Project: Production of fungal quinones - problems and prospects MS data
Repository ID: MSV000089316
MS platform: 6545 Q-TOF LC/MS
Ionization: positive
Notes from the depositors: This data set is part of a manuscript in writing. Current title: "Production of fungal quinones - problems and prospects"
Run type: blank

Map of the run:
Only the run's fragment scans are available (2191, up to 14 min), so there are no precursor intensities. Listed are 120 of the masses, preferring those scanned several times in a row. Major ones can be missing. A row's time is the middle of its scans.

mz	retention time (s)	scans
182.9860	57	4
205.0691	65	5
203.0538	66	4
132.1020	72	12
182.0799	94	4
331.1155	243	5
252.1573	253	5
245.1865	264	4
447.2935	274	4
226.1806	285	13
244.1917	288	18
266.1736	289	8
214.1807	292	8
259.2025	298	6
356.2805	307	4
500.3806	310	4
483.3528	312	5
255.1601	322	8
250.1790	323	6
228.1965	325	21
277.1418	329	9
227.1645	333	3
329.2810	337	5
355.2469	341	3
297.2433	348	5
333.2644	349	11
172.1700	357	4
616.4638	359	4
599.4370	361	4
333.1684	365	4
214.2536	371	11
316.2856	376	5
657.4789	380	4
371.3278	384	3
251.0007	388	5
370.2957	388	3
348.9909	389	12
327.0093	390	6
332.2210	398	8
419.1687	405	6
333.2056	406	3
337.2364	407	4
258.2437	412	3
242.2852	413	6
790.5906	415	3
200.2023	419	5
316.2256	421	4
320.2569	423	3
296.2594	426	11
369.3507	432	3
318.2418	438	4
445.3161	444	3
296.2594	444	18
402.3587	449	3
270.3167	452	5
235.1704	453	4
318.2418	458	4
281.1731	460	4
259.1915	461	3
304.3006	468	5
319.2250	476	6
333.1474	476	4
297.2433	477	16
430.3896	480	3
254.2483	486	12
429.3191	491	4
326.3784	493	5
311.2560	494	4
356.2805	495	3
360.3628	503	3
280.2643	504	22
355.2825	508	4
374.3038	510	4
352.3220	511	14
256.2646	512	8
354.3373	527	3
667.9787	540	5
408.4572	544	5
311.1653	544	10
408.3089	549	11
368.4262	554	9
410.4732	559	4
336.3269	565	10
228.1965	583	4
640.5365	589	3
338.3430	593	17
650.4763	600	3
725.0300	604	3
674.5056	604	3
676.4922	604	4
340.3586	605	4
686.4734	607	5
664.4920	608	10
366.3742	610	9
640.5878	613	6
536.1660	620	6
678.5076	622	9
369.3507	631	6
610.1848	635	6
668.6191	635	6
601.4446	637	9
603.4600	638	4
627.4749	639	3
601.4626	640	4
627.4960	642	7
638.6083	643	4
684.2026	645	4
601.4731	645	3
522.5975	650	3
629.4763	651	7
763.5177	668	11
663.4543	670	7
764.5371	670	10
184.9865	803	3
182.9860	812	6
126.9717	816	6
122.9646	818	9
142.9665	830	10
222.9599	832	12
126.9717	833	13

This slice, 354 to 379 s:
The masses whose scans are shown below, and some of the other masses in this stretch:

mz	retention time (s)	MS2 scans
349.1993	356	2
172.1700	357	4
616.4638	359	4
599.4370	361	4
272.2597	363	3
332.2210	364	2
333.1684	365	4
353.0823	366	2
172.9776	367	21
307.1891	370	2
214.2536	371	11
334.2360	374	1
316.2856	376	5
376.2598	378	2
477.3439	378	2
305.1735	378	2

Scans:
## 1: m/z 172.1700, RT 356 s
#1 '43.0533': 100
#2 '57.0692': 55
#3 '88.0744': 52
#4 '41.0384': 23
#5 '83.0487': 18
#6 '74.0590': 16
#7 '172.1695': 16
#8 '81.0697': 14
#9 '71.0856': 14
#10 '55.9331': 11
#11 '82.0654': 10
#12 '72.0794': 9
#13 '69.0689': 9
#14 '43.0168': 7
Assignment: Tentative composition C10H22NO+. This scan alone may not settle the call.
Peaks: 172.1695 = C10H22NO+ (precursor); 88.0744 = C4H10NO+; 83.0487 = C5H7O+; 82.0654 = C5H8N+; 81.0697 = C6H9+; 74.0590 = C3H8NO+; 71.0856 = C5H11+; 69.0689 = C5H9+; 57.0692 = C4H9+; 43.0533 = C3H7+; 43.0168 = C2H3O+; 41.0384 = C3H5+

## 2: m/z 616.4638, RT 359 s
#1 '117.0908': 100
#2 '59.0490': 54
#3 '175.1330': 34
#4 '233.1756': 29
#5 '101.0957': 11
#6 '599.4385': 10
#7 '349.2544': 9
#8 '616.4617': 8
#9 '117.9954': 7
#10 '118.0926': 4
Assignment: Ion formula C30H66NO11+; adduct and structure open.
Peaks: 616.4617 = C30H66NO11+ (precursor); 233.1756 = C15H23NO+•; 175.1330 = C9H19O3+; 117.0908 = C6H13O2+; 101.0957 = C6H13O+; 59.0490 = C3H7O+

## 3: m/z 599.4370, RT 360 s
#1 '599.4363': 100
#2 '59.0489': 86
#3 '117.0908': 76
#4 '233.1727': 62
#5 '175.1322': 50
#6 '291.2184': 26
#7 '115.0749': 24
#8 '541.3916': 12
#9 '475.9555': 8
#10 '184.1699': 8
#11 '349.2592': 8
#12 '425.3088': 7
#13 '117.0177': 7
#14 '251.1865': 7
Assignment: [M+H]+ of C30H62O11; probably PPG (10), CC(O)COC(C)COC(C)COC(C)COC(C)COC(C)COC(C)COC(C)COC(C)COC(C)CO or a near isomer.
Peaks: 599.4363 = C30H63O11+ (precursor); 541.3916 = C27H57O10+; 425.3088 = C21H45O8+; 175.1322 = C9H19O3+; 117.0908 = C6H13O2+; 117.0177 = C4H5O4+; 115.0749 = C6H11O2+; 59.0489 = C3H7O+
Possible structures for C30H62O11 [M+H]+ (probability): 0.45 PPG (10), CC(O)COC(C)COC(C)COC(C)COC(C)COC(C)COC(C)COC(C)COC(C)COC(C)CO; 0.21 CC(O)COC(C)COC(C)COC(C)COC(C)COCC(C)OCC(C)OCC(C)OCC(C)OCC(C)O; 0.34 none of these

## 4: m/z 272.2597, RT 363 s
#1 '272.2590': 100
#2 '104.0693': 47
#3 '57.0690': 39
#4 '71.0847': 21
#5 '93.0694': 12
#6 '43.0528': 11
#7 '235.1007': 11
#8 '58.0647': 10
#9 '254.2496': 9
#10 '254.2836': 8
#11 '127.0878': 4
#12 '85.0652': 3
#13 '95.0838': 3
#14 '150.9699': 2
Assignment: Likely formula C16H33NO2 ([M+H]+, ion C16H34NO2+). This scan alone may not settle the call.
Peaks: 272.2590 = C16H34NO2+ (precursor); 104.0693 = C4H10NO2+; 93.0694 = C7H9+; 85.0652 = C5H9O+; 71.0847 = C5H11+; 58.0647 = C3H8N+; 57.0690 = C4H9+
Possible structures for C16H33NO2 [M+H]+ (probability): 0.40 delmopinol, CCCC(CCC)CCCC1COCCN1CCO; 0.03 4-dodecyl-4-oxidomorpholin-4-ium, CCCCCCCCCCCC[N+]1([O-])CCOCC1; 0.57 none of these

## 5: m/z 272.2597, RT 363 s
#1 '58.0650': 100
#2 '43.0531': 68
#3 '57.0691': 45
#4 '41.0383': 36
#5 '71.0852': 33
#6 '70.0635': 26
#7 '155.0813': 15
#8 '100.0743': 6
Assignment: Likely formula C16H33NO2 ([M+H]+, ion C16H34NO2+).
Peaks: 71.0852 = C5H11+; 58.0650 = C3H8N+; 57.0691 = C4H9+; 41.0383 = C3H5+
Possible structures for C16H33NO2 [M+H]+ (probability): 0.44 delmopinol, CCCC(CCC)CCCC1COCCN1CCO; 0.04 4-dodecyl-4-oxidomorpholin-4-ium, CCCCCCCCCCCC[N+]1([O-])CCOCC1; 0.52 none of these

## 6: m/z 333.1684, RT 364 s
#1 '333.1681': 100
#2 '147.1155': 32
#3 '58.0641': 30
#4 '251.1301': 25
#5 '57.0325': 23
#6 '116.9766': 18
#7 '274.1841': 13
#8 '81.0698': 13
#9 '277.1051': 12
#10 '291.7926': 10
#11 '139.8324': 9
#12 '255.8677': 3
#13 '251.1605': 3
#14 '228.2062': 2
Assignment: Tentative composition C17H26NaO5+. This scan alone may not settle the call.

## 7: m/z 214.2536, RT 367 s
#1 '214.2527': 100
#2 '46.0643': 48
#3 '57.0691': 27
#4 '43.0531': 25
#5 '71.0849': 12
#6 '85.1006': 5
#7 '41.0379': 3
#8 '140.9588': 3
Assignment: N,N-Dimethyldodecylamine, CCCCCCCCCCCCN(C)C or a close isomer (C14H31N, [M+H]+).
Peaks: 214.2527 = C14H32N+ (precursor); 85.1006 = C6H13+; 71.0849 = C5H11+; 57.0691 = C4H9+; 46.0643 = C2H8N+; 41.0379 = C3H5+

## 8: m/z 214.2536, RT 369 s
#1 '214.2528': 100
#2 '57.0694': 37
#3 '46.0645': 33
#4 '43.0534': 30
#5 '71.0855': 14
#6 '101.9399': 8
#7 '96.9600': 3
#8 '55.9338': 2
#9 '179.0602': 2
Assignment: N,N-Dimethyldodecylamine, CCCCCCCCCCCCN(C)C or a close isomer (C14H31N, [M+H]+).
Peaks: 214.2528 = C14H32N+ (precursor); 71.0855 = C5H11+; 57.0694 = C4H9+; 46.0645 = C2H8N+; 43.0534 = C3H7+

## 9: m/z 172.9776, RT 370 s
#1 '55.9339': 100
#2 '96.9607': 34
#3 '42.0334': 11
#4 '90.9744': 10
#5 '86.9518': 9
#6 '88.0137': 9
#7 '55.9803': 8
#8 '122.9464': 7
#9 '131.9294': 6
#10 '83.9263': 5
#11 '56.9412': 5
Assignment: Reads as inorganic or metal-containing ion.

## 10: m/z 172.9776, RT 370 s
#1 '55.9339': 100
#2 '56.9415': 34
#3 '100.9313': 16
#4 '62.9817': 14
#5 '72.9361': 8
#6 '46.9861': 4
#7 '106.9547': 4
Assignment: Reads as inorganic or metal-containing ion.

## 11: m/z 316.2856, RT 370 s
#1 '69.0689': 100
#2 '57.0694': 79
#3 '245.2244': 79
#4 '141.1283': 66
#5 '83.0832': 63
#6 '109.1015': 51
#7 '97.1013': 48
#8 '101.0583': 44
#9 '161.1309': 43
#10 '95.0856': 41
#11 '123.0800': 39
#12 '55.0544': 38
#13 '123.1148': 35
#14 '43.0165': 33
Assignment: Ion formula C18H38NO3+; adduct and structure open.
Peaks: 245.2244 = C18H29+; 123.0800 = C8H11O+; 109.1015 = C8H13+; 97.1013 = C7H13+; 95.0856 = C7H11+; 69.0689 = C5H9+; 57.0694 = C4H9+; 55.0544 = C4H7+

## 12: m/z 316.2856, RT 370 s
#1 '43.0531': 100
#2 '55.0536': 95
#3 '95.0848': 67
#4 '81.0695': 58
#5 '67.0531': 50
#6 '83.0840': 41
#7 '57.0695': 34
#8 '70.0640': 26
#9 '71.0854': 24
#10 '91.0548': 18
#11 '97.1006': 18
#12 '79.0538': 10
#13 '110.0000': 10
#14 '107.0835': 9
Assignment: Ion formula C18H38NO3+; adduct and structure open.
Peaks: 97.1006 = C7H13+; 95.0848 = C7H11+; 91.0548 = C7H7+; 81.0695 = C6H9+; 79.0538 = C6H7+; 71.0854 = C5H11+; 67.0531 = C5H7+; 57.0695 = C4H9+; 55.0536 = C4H7+; 43.0531 = C3H7+

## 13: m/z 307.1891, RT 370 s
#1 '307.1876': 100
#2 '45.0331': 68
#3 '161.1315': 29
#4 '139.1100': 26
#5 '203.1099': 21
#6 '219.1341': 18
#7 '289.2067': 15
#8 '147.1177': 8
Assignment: Low-mass fragments fit 161.1315 C12H17+, 45.0331 C2H5O+.

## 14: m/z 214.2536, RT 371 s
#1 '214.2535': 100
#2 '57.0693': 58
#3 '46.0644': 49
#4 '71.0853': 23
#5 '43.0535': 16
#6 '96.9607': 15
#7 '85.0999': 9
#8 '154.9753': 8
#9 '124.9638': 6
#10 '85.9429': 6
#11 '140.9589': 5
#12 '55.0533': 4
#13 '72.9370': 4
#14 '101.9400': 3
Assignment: Likely formula C14H31N ([M+H]+, ion C14H32N+). This scan alone may not settle the call.
Peaks: 214.2535 = C14H32N+ (precursor); 85.0999 = C6H13+; 71.0853 = C5H11+; 57.0693 = C4H9+; 55.0533 = C4H7+; 46.0644 = C2H8N+; 43.0535 = C3H7+
Possible structures for C14H31N [M+H]+ (probability): 0.15 N,N-Dimethyldodecylamine, CCCCCCCCCCCCN(C)C; 0.85 none of these

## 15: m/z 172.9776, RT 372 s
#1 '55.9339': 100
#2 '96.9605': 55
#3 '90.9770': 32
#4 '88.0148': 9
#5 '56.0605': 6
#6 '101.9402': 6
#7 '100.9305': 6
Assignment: Reads as inorganic or metal-containing ion.

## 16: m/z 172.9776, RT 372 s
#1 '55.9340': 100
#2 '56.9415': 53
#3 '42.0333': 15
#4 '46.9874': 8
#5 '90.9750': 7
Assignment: Reads as inorganic or metal-containing ion.

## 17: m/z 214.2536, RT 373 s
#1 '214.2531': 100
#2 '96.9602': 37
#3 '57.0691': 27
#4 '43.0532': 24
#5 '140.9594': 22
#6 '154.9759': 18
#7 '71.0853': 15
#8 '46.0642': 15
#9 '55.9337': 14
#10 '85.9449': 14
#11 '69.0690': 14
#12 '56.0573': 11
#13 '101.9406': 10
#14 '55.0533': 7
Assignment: Likely formula C14H31N ([M+H]+, ion C14H32N+).

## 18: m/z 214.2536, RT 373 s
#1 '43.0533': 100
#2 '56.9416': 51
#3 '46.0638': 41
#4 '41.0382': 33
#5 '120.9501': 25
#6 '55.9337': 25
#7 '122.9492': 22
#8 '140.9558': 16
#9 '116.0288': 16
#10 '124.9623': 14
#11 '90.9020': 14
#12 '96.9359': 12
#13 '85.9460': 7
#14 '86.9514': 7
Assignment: Ion formula C14H32N+; adduct and structure open. Much of the strong signal is not assigned to this ion.

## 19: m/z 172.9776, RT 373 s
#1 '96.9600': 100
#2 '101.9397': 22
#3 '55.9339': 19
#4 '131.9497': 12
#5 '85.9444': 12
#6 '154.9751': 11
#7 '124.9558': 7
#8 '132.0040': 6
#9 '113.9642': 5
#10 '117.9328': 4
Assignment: Reads as inorganic or metal-containing ion.

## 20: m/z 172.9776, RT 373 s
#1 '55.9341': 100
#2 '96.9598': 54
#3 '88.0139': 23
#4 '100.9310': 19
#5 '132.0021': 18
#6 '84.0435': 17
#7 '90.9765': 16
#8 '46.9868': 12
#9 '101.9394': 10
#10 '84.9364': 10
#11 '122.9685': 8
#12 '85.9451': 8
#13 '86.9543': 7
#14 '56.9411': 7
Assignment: Reads as inorganic or metal-containing ion.

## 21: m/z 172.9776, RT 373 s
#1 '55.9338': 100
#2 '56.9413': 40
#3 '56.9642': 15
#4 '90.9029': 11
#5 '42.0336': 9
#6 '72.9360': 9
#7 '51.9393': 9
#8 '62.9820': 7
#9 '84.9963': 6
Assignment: Reads as inorganic or metal-containing ion.

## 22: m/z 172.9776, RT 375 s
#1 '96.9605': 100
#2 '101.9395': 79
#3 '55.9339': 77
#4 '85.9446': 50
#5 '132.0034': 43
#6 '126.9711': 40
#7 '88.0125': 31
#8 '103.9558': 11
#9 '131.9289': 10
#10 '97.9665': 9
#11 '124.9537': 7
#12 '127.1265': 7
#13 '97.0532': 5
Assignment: Reads as inorganic or metal-containing ion.

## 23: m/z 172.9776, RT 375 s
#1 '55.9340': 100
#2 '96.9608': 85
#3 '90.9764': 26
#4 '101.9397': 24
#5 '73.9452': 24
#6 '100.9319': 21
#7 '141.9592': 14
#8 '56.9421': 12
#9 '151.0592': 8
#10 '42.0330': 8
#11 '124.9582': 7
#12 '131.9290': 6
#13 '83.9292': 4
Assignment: Reads as inorganic or metal-containing ion.

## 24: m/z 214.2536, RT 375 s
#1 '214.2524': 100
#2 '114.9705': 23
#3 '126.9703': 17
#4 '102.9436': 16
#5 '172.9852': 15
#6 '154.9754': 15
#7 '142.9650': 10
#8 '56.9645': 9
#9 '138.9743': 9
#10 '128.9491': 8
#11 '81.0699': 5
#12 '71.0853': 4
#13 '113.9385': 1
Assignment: Tentative composition C14H32N+.

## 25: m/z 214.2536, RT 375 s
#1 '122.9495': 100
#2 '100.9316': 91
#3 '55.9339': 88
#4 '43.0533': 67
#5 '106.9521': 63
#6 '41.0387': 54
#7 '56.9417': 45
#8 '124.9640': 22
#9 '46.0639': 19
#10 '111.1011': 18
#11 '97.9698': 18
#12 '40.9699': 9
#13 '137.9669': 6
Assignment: Ion formula C14H32N+; adduct and structure open. Much of the strong signal is not assigned to this ion.

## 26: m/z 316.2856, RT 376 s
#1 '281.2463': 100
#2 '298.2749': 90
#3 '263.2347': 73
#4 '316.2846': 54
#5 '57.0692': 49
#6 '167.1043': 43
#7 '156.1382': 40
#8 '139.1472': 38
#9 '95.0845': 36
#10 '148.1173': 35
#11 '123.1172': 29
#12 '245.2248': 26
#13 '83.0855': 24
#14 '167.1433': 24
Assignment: Ion formula C18H38NO3+; adduct and structure open.
Peaks: 316.2846 = C18H38NO3+ (precursor); 281.2463 = C18H33O2+; 245.2248 = C18H29+; 167.1433 = C11H19O+; 156.1382 = C9H18NO+; 139.1472 = C10H19+; 123.1172 = C9H15+; 95.0845 = C7H11+; 83.0855 = C6H11+; 57.0692 = C4H9+

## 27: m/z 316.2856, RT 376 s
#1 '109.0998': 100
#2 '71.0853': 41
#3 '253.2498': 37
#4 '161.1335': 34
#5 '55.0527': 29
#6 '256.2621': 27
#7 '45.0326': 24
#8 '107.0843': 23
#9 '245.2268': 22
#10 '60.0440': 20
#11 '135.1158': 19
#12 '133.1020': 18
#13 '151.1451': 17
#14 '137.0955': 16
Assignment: Ion formula C18H38NO3+; adduct and structure open.

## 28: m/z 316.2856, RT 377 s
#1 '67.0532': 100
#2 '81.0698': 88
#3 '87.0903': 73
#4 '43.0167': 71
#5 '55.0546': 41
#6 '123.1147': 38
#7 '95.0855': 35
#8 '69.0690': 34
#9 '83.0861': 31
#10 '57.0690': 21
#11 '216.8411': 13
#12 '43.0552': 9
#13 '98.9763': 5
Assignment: Ion formula C18H38NO3+; adduct and structure open.
Peaks: 95.0855 = C7H11+; 83.0861 = C6H11+; 81.0698 = C6H9+; 69.0690 = C5H9+; 67.0532 = C5H7+; 57.0690 = C4H9+; 55.0546 = C4H7+; 43.0167 = C2H3O+

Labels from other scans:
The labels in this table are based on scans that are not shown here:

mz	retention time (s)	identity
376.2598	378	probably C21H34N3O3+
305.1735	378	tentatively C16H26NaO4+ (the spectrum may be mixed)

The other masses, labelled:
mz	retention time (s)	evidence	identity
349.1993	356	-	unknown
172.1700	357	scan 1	tentatively C10H22NO+
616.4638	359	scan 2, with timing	probably [M+NH4]+ of the molecule that gives 599.4370 (likely PPG (10) or an isomer), usually a lab contaminant
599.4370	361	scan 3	likely PPG (10) or an isomer, C30H62O11 [M+H]+, usually a lab contaminant
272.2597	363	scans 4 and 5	probably C16H33NO2 [M+H]+
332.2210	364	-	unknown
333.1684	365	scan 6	tentatively C17H26NaO5+
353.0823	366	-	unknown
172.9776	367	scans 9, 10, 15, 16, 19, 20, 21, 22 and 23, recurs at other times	probably an inorganic or metal-containing ion (perhaps background, or a peak's tail)
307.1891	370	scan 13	unknown
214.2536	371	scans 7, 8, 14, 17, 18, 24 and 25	N,N-Dimethyldodecylamine or an isomer, C14H31N [M+H]+, usually a lab contaminant
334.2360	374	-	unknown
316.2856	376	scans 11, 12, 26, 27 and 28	C18H38NO3+
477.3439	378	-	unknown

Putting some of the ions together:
- At 361 s, 2 masses probably come from one molecule, likely PPG (10) or an isomer (C30H62O11), usually a lab contaminant: 599.4370 [M+H]+ and 616.4638 [M+NH4]+.